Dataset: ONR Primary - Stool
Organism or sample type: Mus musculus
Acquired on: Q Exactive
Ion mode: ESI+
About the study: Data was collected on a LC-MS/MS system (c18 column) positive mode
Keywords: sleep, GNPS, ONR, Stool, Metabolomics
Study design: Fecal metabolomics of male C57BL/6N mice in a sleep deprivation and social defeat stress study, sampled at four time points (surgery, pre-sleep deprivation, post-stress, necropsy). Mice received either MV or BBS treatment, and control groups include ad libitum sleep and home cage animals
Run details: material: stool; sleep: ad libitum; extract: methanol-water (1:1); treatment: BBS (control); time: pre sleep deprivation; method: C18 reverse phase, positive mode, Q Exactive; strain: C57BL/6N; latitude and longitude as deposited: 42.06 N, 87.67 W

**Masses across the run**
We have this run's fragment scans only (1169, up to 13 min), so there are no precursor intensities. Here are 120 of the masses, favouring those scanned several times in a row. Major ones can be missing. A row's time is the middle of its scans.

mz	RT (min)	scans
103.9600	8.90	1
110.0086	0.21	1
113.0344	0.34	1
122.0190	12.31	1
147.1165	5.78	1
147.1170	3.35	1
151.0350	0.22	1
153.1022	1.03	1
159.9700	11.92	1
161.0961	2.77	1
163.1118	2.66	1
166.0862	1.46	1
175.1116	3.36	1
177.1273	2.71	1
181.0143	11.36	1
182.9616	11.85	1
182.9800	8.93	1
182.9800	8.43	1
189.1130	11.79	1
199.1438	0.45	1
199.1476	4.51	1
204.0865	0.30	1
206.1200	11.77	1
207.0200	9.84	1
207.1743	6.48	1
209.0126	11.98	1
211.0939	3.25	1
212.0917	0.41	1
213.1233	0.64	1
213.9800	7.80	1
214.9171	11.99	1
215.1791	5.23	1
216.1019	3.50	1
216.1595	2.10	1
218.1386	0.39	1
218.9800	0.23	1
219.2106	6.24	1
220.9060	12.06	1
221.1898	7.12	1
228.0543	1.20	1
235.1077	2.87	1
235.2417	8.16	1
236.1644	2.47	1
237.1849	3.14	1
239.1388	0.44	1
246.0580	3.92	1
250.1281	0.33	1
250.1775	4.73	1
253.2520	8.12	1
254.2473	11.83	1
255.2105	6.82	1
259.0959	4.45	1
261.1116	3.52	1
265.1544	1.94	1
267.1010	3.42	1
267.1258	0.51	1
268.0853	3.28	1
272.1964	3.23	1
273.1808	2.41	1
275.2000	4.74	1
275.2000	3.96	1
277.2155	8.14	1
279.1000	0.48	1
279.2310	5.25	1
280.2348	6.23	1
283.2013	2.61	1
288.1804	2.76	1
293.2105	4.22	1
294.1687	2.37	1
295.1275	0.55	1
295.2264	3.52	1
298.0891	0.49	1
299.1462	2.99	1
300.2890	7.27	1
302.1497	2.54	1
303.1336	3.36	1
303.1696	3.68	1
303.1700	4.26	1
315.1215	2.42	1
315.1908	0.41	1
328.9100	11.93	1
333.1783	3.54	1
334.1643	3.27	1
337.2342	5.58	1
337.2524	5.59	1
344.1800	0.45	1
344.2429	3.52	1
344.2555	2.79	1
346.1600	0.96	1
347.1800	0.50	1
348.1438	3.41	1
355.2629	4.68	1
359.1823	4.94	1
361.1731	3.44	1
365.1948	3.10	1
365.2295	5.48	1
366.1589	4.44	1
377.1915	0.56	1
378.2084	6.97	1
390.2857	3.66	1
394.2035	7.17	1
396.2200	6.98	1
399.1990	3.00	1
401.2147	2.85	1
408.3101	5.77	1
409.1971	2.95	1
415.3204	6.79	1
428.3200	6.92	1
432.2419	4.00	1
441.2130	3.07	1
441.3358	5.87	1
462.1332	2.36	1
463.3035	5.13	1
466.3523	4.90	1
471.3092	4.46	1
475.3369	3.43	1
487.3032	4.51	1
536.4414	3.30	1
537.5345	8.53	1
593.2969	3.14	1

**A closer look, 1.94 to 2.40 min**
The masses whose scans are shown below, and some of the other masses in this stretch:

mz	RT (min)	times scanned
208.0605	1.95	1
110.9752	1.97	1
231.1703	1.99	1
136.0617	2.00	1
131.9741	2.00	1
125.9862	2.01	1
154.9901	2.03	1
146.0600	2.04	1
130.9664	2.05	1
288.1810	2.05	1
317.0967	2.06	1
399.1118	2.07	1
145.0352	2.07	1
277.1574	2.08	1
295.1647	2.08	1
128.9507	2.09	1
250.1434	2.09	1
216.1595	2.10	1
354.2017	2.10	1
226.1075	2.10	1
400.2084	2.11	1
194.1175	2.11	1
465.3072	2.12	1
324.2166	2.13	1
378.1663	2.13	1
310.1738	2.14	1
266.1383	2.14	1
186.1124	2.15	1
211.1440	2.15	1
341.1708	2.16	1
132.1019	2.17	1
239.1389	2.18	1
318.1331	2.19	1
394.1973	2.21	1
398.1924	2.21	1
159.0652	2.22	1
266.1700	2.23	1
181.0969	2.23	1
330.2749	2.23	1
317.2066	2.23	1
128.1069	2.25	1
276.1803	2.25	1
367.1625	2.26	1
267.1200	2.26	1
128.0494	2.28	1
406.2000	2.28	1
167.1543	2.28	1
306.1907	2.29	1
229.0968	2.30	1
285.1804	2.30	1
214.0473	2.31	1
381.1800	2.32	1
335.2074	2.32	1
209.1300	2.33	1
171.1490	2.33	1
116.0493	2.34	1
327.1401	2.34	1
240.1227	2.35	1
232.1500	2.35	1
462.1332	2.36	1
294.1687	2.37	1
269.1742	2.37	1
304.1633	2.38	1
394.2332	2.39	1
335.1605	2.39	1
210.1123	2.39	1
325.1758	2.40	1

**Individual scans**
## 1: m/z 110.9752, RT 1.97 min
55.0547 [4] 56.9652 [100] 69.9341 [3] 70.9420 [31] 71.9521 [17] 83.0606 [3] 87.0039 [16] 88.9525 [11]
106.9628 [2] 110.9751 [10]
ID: Reads as inorganic or metal-containing ion.

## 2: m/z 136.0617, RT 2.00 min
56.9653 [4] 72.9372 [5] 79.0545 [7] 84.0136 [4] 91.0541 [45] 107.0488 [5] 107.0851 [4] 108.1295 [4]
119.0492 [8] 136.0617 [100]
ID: Ion formula probably C5H6N5+.

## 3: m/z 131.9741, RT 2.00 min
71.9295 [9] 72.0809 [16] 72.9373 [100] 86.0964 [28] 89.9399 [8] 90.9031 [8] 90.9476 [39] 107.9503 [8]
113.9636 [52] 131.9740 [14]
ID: Reads as inorganic or metal-containing ion.

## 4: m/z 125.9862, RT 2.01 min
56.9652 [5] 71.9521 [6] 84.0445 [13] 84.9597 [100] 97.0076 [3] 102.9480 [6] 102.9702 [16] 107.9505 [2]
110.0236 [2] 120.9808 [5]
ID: Reads as calcium adduct ion (CaC3H4NO2+).

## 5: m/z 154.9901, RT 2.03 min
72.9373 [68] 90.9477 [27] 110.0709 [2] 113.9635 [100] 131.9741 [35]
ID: Reads as inorganic or metal-containing ion.

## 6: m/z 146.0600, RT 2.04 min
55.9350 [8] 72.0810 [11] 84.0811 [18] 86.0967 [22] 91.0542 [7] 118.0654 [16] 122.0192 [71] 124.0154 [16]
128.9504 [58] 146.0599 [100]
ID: Composition C9H8NO+; not identified further. This scan alone may not settle the call. Much of the strong signal is not assigned to this ion.

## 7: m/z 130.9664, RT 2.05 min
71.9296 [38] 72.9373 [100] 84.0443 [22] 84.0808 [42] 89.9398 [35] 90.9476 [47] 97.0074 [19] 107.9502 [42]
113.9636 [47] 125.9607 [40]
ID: Reads as inorganic or metal-containing ion.

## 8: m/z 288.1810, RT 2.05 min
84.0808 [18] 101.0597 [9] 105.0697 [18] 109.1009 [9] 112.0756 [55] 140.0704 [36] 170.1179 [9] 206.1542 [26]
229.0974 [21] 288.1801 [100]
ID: C14H26NO5+; most likely C14H25NO5 as [M+H]+. No structure assigned. This scan alone may not settle the call.
Fragment ions: 84.0808 C5H10N+ | 101.0597 C5H9O2+ | 105.0697 C8H9+ | 109.1009 C8H13+ | 112.0756 C6H10NO+ | 140.0704 C7H10NO2+ | 170.1179 C9H16NO2+ | 206.1542 C13H20NO+ | 288.1801 C14H26NO5+ precursor

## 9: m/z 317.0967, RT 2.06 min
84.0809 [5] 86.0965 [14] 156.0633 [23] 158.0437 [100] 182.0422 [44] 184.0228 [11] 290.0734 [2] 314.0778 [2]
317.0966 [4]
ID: C11H14N6NaO4+; most likely C11H14N6O4 as [M+Na]+. No structure assigned.
Fragment ions: 84.0809 C5H10N+ | 86.0965 C5H12N+ | 156.0633 C5H11NNaO3+ | 182.0422 C6H9NNaO4+ | 317.0966 C11H14N6NaO4+ precursor

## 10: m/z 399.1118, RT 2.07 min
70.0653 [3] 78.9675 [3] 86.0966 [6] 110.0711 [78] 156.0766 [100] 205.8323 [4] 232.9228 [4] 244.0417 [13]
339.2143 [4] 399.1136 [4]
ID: Ranked ion formulas (unconfirmed): C19H19N4O4S+ 0.56. If right, neutral C19H18N4O4S, [M+H]+. If C19H19N4O4S+: fragments: 244.0417 C13H10NO2S+, 156.0766 C6H10N3O2+, 110.0711 C5H8N3+, 86.0966 C5H12N+.

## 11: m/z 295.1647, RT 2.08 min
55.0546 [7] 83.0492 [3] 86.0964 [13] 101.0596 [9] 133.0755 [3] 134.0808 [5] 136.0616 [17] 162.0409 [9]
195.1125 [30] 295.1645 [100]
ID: C15H23N2O4+; most likely C15H22N2O4 as [M+H]+. No structure assigned. This scan alone may not settle the call.
Fragment ions: 55.0546 C4H7+ | 83.0492 C5H7O+ | 86.0964 C5H12N+ | 101.0596 C5H9O2+ | 133.0755 C8H9N2+ | 134.0808 C5H12NO3+ | 195.1125 C10H15N2O2+ | 295.1645 C15H23N2O4+ precursor
Possible structures for C15H22N2O4 [M+H]+ (probability): H-Tyr-Ile-OH, CCC(C)C(NC(=O)C(N)Cc1ccc(O)cc1)C(=O)O 0.14 | other 0.86

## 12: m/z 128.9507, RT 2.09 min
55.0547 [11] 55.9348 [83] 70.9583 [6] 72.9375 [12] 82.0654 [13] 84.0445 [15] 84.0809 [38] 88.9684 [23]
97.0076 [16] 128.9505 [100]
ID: Reads as inorganic or metal-containing ion.

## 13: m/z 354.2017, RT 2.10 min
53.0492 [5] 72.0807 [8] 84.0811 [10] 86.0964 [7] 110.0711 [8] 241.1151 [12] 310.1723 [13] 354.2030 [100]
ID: Ion formula probably C17H28N3O5+. This scan alone may not settle the call.
Fragment ions: 72.0807 C4H10N+ | 84.0811 C5H10N+ | 86.0964 C5H12N+ | 110.0711 C5H8N3+ | 354.2030 C17H28N3O5+ precursor
Possible structures for C17H27N3O5 [M+H]+ (probability): O=C(O)CCCCCCCCCC(=O)NC(Cc1cnc[nH]1)C(=O)O (in silico) 0.08 | CCCCCC1OC(O)CC1n1cnc(CC(NC(C)=O)C(=O)O)c1 0.06 | other 0.86

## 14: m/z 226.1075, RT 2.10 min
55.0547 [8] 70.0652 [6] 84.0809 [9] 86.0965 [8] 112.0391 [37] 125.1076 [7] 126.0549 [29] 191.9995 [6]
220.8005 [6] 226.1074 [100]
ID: Ion formula probably C11H16NO4+.
Fragment ions: 55.0547 C4H7+ | 70.0652 C4H8N+ | 84.0809 C5H10N+ | 86.0965 C5H12N+ | 112.0391 C5H6NO2+ | 126.0549 C6H8NO2+ | 226.1074 C11H16NO4+ precursor

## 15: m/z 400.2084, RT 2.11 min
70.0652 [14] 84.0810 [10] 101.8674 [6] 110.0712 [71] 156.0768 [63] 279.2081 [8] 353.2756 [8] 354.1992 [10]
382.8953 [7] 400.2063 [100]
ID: Ion formula probably C18H30N3O7+. This scan alone may not settle the call.
Fragment ions: 70.0652 C4H8N+ | 84.0810 C5H10N+ | 110.0712 C5H8N3+ | 156.0768 C6H10N3O2+ | 400.2063 C18H30N3O7+ precursor

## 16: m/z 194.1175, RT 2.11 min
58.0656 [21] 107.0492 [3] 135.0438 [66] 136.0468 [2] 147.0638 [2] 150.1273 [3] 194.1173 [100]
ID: Tentatively (4-carboxyphenyl)methyl-trimethylazanium, C[N+](C)(C)Cc1ccc(C(=O)O)cc1 or a related isomer (C11H16NO2, [M]+).
Fragment ions: 58.0656 C3H8N+ | 107.0492 C7H7O+ (C4H9NO lost) | 135.0438 C8H7O2+ (C3H9N lost) | 150.1273 C10H16N+ (CO2 lost) | 194.1173 C11H16NO2+ precursor
Possible structures for C11H16NO2 [M]+ (probability): (4-carboxyphenyl)methyl-trimethylazanium, C[N+](C)(C)Cc1ccc(C(=O)O)cc1 0.50 | (3-carboxyphenyl)methyl-trimethylazanium, C[N+](C)(C)Cc1cccc(C(=O)O)c1 0.06 | other 0.44

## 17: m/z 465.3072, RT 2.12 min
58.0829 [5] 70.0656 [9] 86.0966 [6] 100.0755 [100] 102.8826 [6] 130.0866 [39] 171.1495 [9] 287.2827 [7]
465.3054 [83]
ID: C24H41N4O5+; most likely C24H40N4O5 as [M+H]+. No structure assigned. This scan alone may not settle the call.
Fragment ions: 70.0656 C4H8N+ | 86.0966 C5H12N+ | 100.0755 C5H10NO+ | 130.0866 C6H12NO2+ | 171.1495 C9H19N2O+ | 465.3054 C24H41N4O5+ precursor

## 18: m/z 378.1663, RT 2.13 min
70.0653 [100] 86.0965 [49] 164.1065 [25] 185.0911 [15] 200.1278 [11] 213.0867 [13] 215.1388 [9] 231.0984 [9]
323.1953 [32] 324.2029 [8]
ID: Tentatively Pro-Asp-Phe, O=C(O)CC(NC(=O)C1CCCN1)C(=O)NC(Cc1ccccc1)C(=O)O or a related isomer (C18H23N3O6, [M+H]+). This scan alone may not settle the call.
Fragment ions: 70.0653 C4H8N+ | 86.0965 C5H12N+ | 164.1065 C10H14NO+ | 185.0911 C8H13N2O3+ | 200.1278 C10H18NO3+ | 213.0867 C9H13N2O4+ | 215.1388 C10H19N2O3+

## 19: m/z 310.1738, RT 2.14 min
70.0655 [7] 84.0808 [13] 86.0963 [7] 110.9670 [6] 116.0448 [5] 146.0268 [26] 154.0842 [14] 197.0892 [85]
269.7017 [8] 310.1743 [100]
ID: C13H25N3NaO4+; most likely C13H25N3O4 as [M+Na]+. No structure assigned.
Fragment ions: 70.0655 C4H8N+ | 84.0808 C5H10N+ | 86.0963 C5H12N+ | 116.0448 C3H6N3O2+ | 154.0842 C6H13NNaO2+ | 197.0892 C7H14N2NaO3+ | 310.1743 C13H25N3NaO4+ precursor

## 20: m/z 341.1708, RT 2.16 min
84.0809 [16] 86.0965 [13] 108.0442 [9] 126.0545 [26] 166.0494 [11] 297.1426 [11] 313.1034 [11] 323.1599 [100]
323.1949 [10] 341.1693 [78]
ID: [M+H]+ of C16H24N2O6; best candidate, uncertain: Miridesap, O=C(O)C1CCCN1C(=O)CCCCC(=O)N1CCCC1C(=O)O. This scan alone may not settle the call.
Fragment ions: 84.0809 C5H10N+ | 86.0965 C5H12N+ | 108.0442 C6H6NO+ | 126.0545 C6H8NO2+ | 166.0494 C8H8NO3+ | 323.1599 C16H23N2O5+ (H2O lost) | 341.1693 C16H25N2O6+ precursor
Possible structures for C16H24N2O6 [M+H]+ (probability): Miridesap, O=C(O)C1CCCN1C(=O)CCCCC(=O)N1CCCC1C(=O)O 0.52 | other 0.48

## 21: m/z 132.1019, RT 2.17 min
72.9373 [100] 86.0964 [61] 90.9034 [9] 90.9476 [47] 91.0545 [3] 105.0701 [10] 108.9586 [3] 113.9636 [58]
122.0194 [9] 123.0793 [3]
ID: C6H14NO2+; most likely C6H13NO2 as [M+H]+. No structure assigned. Much of the strong signal is not assigned to this ion.

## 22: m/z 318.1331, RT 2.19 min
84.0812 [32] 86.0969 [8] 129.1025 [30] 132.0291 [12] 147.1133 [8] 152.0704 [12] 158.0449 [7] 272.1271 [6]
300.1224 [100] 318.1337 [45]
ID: Ion formula probably C17H20NO5+. This scan alone may not settle the call.
Fragment ions: 84.0812 C5H10N+ | 86.0969 C5H12N+ | 132.0291 C4H6NO4+ | 152.0704 C8H10NO2+ | 158.0449 C6H8NO4+ | 272.1271 C16H18NO3+ (CH2O2 lost) | 300.1224 C17H18NO4+ (H2O lost) | 318.1337 C17H20NO5+ precursor

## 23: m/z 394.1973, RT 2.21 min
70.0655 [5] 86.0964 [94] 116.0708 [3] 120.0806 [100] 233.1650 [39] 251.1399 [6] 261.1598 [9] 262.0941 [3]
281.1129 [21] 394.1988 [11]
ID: Tentatively Ile-Phe-Asp, CCC(C)C(N)C(=O)NC(Cc1ccccc1)C(=O)NC(CC(=O)O)C(=O)O or a related isomer (C19H27N3O6, [M+H]+). Likely class: Carboxylic acids and derivatives.
Fragment ions: 70.0655 C4H8N+ | 86.0964 C5H12N+ | 120.0806 C8H10N+ | 233.1650 C14H21N2O+ | 251.1399 C13H19N2O3+ | 261.1598 C15H21N2O2+ | 281.1129 C13H17N2O5+ | 394.1988 C19H28N3O6+ precursor

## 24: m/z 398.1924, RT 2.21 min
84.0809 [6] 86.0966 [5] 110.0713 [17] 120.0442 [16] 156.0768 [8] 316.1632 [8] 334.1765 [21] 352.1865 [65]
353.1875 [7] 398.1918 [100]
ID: Tentatively the lipid LPC 8:1;O (C16H32NO8P, [M+H]+). This scan alone may not settle the call.
Fragment ions: 84.0809 C5H10N+ | 86.0966 C5H12N+ | 120.0442 C7H6NO+ | 334.1765 C15H29NO5P+ (CH2O2 + H2O lost) | 352.1865 C15H31NO6P+ (CH2O2 lost) | 398.1918 C16H33NO8P+ precursor

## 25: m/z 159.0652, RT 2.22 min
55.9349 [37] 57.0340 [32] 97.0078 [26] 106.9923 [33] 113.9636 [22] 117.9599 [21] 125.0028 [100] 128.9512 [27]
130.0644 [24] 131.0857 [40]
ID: Low-mass fragments fit 130.0644 C9H8N+, 57.0340 C3H5O+.

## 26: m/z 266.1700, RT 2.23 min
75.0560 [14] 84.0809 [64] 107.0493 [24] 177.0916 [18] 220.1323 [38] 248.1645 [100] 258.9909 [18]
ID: Low-mass fragments fit 84.0809 C5H10N+.

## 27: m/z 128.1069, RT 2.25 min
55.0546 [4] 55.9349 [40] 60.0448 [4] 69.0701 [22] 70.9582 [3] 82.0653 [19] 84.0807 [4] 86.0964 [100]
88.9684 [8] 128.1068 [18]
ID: C7H14NO+; most likely C7H13NO as [M+H]+. No structure assigned.
Fragment ions: 55.0546 C4H7+ (C3H7NO lost) | 60.0448 C2H6NO+ (C5H8 lost) | 69.0701 C5H9+ (C2H5NO lost) | 82.0653 C5H8N+ (C2H6O lost) | 84.0807 C5H10N+ (C2H4O lost) | 86.0964 C5H12N+ (C2H2O lost) | 128.1068 C7H14NO+ precursor
Possible structures for C7H13NO [M+H]+ (probability): 1-acetylpiperidine, CC(=O)N1CCCCC1 0.42 | N-[(E)-pent-1-enyl]acetamide, CCCC=CNC(C)=O 0.17 | N-[(E)-pent-2-en-2-yl]acetamide, CCC=C(C)NC(C)=O 0.06 | N-[(E)-pent-2-en-3-yl]acetamide, CC=C(CC)NC(C)=O 0.04 | other 0.31

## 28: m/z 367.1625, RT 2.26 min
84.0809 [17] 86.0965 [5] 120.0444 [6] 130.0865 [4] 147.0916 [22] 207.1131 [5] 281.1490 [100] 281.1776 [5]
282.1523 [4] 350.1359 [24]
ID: Ion formula probably C16H23N4O6+. This scan alone may not settle the call.
Fragment ions: 84.0809 C5H10N+ | 86.0965 C5H12N+ | 120.0444 C7H6NO+ | 130.0865 C6H12NO2+ | 147.0916 C9H11N2+ | 207.1131 C11H15N2O2+ | 281.1490 C14H21N2O4+ (C2H2N2O2 lost) | 350.1359 C16H20N3O6+ (NH3 lost)

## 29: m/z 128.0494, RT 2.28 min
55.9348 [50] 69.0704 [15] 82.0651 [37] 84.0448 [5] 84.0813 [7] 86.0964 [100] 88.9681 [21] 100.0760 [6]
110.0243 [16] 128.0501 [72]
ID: Composition C9H6N+; not identified further. Another ion of the same compound would help confirm this. Much of the strong signal is not assigned to this ion.

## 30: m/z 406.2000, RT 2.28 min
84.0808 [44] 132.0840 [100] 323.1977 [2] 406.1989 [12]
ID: Ion formula probably C17H32N3O6S+.
Fragment ions: 84.0808 C5H10N+ | 132.0840 C6H14NS+ | 406.1989 C17H32N3O6S+ precursor
Possible structures for C17H31N3O6S [M+H]+ (probability): CSCCC(C(=O)NC(CCC(=O)O)C(=O)NC(C(=O)O)C(C)C)N(C)C (in silico) 0.13 | other 0.87

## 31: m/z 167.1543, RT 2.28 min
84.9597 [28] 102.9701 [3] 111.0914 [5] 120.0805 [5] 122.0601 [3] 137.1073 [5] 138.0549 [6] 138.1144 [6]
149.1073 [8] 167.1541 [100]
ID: Ion formula probably C10H19N2+. Another ion of the same compound would help confirm this.

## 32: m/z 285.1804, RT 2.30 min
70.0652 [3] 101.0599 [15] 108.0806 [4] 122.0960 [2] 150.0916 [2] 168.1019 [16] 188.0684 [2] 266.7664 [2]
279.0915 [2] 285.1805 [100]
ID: Ion formula probably C14H25N2O4+.
Fragment ions: 70.0652 C4H8N+ | 101.0599 C5H9O2+ | 108.0806 C7H10N+ | 122.0960 C8H12N+ | 150.0916 C9H12NO+ | 168.1019 C9H14NO2+ | 285.1805 C14H25N2O4+ precursor
Possible structures for C14H24N2O4 [M+H]+ (probability): O=C(O)CCCCN=CCCC=NCCCCC(=O)O (in silico) 0.13 | other 0.87

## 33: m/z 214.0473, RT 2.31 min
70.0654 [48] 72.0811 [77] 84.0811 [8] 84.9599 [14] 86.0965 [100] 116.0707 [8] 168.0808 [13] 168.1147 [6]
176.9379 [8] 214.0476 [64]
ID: Ion formula probably C10H9NNaO3+. Another ion of the same compound would help confirm this. Much of the strong signal is not assigned to this ion.

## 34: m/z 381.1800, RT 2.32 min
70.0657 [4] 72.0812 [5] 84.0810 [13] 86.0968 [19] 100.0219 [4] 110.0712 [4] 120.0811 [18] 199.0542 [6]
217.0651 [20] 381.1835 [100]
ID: Ranked ion formulas (unconfirmed): C22H25N2O4+ 0.85. If right, neutral C22H24N2O4, [M+H]+. If C22H25N2O4+: peaks explained: 217.0651 C16H9O+, 120.0811 C8H10N+, 86.0968 C5H12N+, 84.0810 C5H10N+, 72.0812 C4H10N+, 70.0657 C4H8N+.

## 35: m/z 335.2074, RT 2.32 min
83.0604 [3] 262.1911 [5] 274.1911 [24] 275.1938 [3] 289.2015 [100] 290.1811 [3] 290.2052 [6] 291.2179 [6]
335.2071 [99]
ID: Mass differences fit CH2O2 to 289.2015. Ranked ion formulas (unconfirmed): C17H27N4O3+ 0.87; C16H31O7+ 0.13. If right, neutral C17H26N4O3, [M+H]+. If C17H27N4O3+: fragments: 291.2179 C16H27N4O+, 289.2015 C16H25N4O+, 274.1911 C16H24N3O+, 262.1911 C15H24N3O+.

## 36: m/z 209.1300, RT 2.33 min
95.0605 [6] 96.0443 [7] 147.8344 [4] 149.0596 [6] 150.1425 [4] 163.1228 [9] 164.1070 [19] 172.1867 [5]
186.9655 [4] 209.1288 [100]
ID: Low-mass fragments fit 164.1070 C10H14NO+, 163.1228 C10H15N2+, 96.0443 C5H6NO+, 95.0605 C5H7N2+.

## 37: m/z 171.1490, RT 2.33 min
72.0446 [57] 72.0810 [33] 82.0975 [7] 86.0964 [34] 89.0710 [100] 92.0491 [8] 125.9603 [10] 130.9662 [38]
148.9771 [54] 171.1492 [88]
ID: [M+H]+ of C9H18N2O; best candidate, uncertain: 3-Cyclohexyl-1,1-dimethylurea, CN(C)C(=O)NC1CCCCC1.
Fragment ions: 72.0446 C3H6NO+ (C6H13N lost) | 72.0810 C4H10N+ (C5H9NO lost) | 86.0964 C5H12N+ (C4H7NO lost) | 89.0710 C3H9N2O+ (C6H10 lost) | 92.0491 C6H6N+ | 171.1492 C9H19N2O+ precursor
Possible structures for C9H18N2O [M+H]+ (probability): 3-Cyclohexyl-1,1-dimethylurea, CN(C)C(=O)NC1CCCCC1 0.57 | other 0.43

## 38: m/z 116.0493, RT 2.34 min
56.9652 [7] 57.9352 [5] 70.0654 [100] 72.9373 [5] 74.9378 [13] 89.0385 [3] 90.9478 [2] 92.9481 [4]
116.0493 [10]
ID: Ion formula probably C8H6N+. May be an in-source fragment. Much of the strong signal is not assigned to this ion.

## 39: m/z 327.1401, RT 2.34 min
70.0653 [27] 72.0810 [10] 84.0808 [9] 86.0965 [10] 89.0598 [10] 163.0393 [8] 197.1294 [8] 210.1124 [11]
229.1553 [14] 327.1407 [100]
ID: Low-mass fragments fit 89.0598 C4H9O2+, 86.0965 C5H12N+, 84.0808 C5H10N+, 72.0810 C4H10N+, 70.0653 C4H8N+.

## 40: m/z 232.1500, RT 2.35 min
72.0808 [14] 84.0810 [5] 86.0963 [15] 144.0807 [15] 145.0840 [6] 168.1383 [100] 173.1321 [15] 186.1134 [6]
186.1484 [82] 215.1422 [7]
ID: Low-mass fragments fit 84.0810 C5H10N+.

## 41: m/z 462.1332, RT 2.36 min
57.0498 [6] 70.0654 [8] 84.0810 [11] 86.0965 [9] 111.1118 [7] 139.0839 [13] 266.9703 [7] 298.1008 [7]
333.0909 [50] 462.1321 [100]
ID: [M+H]+ of C21H21ClFN5O4; best candidate, uncertain: CCN1CC(C)n2c(c(O)c3c(=O)n(Cc4ccc(F)c(Cl)c4)nc(C(=O)NC)c32)C1=O.
Fragment ions: 70.0654 C4H8N+ | 84.0810 C5H10N+ | 86.0965 C5H12N+ | 298.1008 C15H18ClFNO2+ | 333.0909 C16H15ClFN4O+ | 462.1321 C21H22ClFN5O4+ precursor
Possible structures for C21H21ClFN5O4 [M+H]+ (probability): CCN1CC(C)n2c(c(O)c3c(=O)n(Cc4ccc(F)c(Cl)c4)nc(C(=O)NC)c32)C1=O 0.70 | other 0.30

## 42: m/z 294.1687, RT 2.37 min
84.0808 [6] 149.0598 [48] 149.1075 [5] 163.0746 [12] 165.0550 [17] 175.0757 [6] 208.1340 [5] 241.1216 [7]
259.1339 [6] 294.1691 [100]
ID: Ion formula probably C16H24NO4+.
Fragment ions: 84.0808 C5H10N+ | 149.0598 C9H9O2+ | 163.0746 C10H11O2+ | 165.0550 C9H9O3+ | 175.0757 C11H11O2+ | 208.1340 C12H18NO2+ (C4H6O2 lost) | 241.1216 C16H17O2+ (2 H2O + NH3 lost) | 259.1339 C16H19O3+ (H2O + NH3 lost) | 294.1691 C16H24NO4+ precursor

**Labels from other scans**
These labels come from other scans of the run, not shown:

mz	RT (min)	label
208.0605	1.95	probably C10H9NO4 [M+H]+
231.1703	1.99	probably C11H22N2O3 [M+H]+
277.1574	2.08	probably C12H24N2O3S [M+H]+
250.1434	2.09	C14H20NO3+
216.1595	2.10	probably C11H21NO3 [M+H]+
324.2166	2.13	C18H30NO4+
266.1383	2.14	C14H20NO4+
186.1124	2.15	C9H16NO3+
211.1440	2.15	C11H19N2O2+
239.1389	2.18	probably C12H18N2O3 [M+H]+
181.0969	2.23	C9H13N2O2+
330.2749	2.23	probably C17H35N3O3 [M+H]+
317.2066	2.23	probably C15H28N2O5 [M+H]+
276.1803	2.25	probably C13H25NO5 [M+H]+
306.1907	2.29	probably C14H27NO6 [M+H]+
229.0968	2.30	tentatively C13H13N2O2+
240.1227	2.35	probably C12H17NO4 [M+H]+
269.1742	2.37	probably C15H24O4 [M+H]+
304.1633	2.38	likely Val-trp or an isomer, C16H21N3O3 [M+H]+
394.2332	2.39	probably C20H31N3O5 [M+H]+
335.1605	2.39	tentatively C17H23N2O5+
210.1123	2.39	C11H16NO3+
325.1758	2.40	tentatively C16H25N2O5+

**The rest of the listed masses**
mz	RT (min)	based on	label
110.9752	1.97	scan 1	probably an inorganic or metal-containing ion
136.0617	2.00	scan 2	tentatively C5H6N5+
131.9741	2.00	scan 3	probably an inorganic or metal-containing ion
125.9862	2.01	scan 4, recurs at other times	probably a calcium adduct ion (perhaps background, or a peak's tail)
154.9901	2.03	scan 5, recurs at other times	probably an inorganic or metal-containing ion (perhaps background, or a peak's tail)
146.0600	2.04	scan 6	probably C9H8NO+ (the spectrum may be mixed)
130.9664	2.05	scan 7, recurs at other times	probably an inorganic or metal-containing ion (perhaps background, or a peak's tail)
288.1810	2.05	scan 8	probably C14H25NO5 [M+H]+
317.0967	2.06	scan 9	probably C11H14N6O4 [M+Na]+
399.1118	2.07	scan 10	no label
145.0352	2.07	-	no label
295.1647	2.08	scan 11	probably C15H22N2O4 [M+H]+
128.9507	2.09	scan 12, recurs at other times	probably an inorganic or metal-containing ion (perhaps background, or a peak's tail)
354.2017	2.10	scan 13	tentatively C17H28N3O5+
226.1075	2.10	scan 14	tentatively C11H16NO4+
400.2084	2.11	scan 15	tentatively C18H30N3O7+
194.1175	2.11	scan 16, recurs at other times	tentatively (4-carboxyphenyl)methyl-trimethylazanium or an isomer, C11H16NO2 [M]+, usually a lab contaminant (perhaps background, or a peak's tail)
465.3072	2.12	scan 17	probably C24H40N4O5 [M+H]+
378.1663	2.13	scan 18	tentatively Pro-Asp-Phe or an isomer, C18H23N3O6 [M+H]+
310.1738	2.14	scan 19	probably C13H25N3O4 [M+Na]+
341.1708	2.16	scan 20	tentatively Miridesap, C16H24N2O6 [M+H]+
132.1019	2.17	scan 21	probably C6H13NO2 [M+H]+ (the spectrum may be mixed)
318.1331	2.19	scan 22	tentatively C17H20NO5+
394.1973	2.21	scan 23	tentatively Ile-Phe-Asp or an isomer, C19H27N3O6 [M+H]+
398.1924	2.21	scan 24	tentatively LPC 8:1;O, C16H32NO8P [M+H]+
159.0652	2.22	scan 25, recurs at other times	no label (perhaps background, or a peak's tail)
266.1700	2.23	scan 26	no label
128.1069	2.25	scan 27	probably C7H13NO [M+H]+
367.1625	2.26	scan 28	tentatively C16H23N4O6+
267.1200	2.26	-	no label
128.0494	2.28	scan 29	probably C9H6N+ (the spectrum may be mixed)
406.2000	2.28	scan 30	tentatively C17H32N3O6S+
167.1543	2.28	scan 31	tentatively C10H19N2+
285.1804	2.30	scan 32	tentatively C14H25N2O4+
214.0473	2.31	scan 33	tentatively C10H9NNaO3+ (the spectrum may be mixed)
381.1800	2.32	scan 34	no label
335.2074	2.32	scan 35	no label
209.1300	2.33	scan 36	no label
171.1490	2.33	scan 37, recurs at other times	tentatively 3-Cyclohexyl-1,1-dimethylurea, C9H18N2O [M+H]+ (perhaps background, or a peak's tail)
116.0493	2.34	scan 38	tentatively C8H6N+ (the spectrum may be mixed)
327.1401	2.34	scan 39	no label
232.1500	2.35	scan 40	no label
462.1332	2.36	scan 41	tentatively CCN1CC(C)n2c(c(O)c3c(=O)n(Cc4ccc(F)c(Cl)c4)nc(C(=O)NC)c32)C1=O, C21H21ClFN5O4 [M+H]+
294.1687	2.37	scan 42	tentatively C16H24NO4+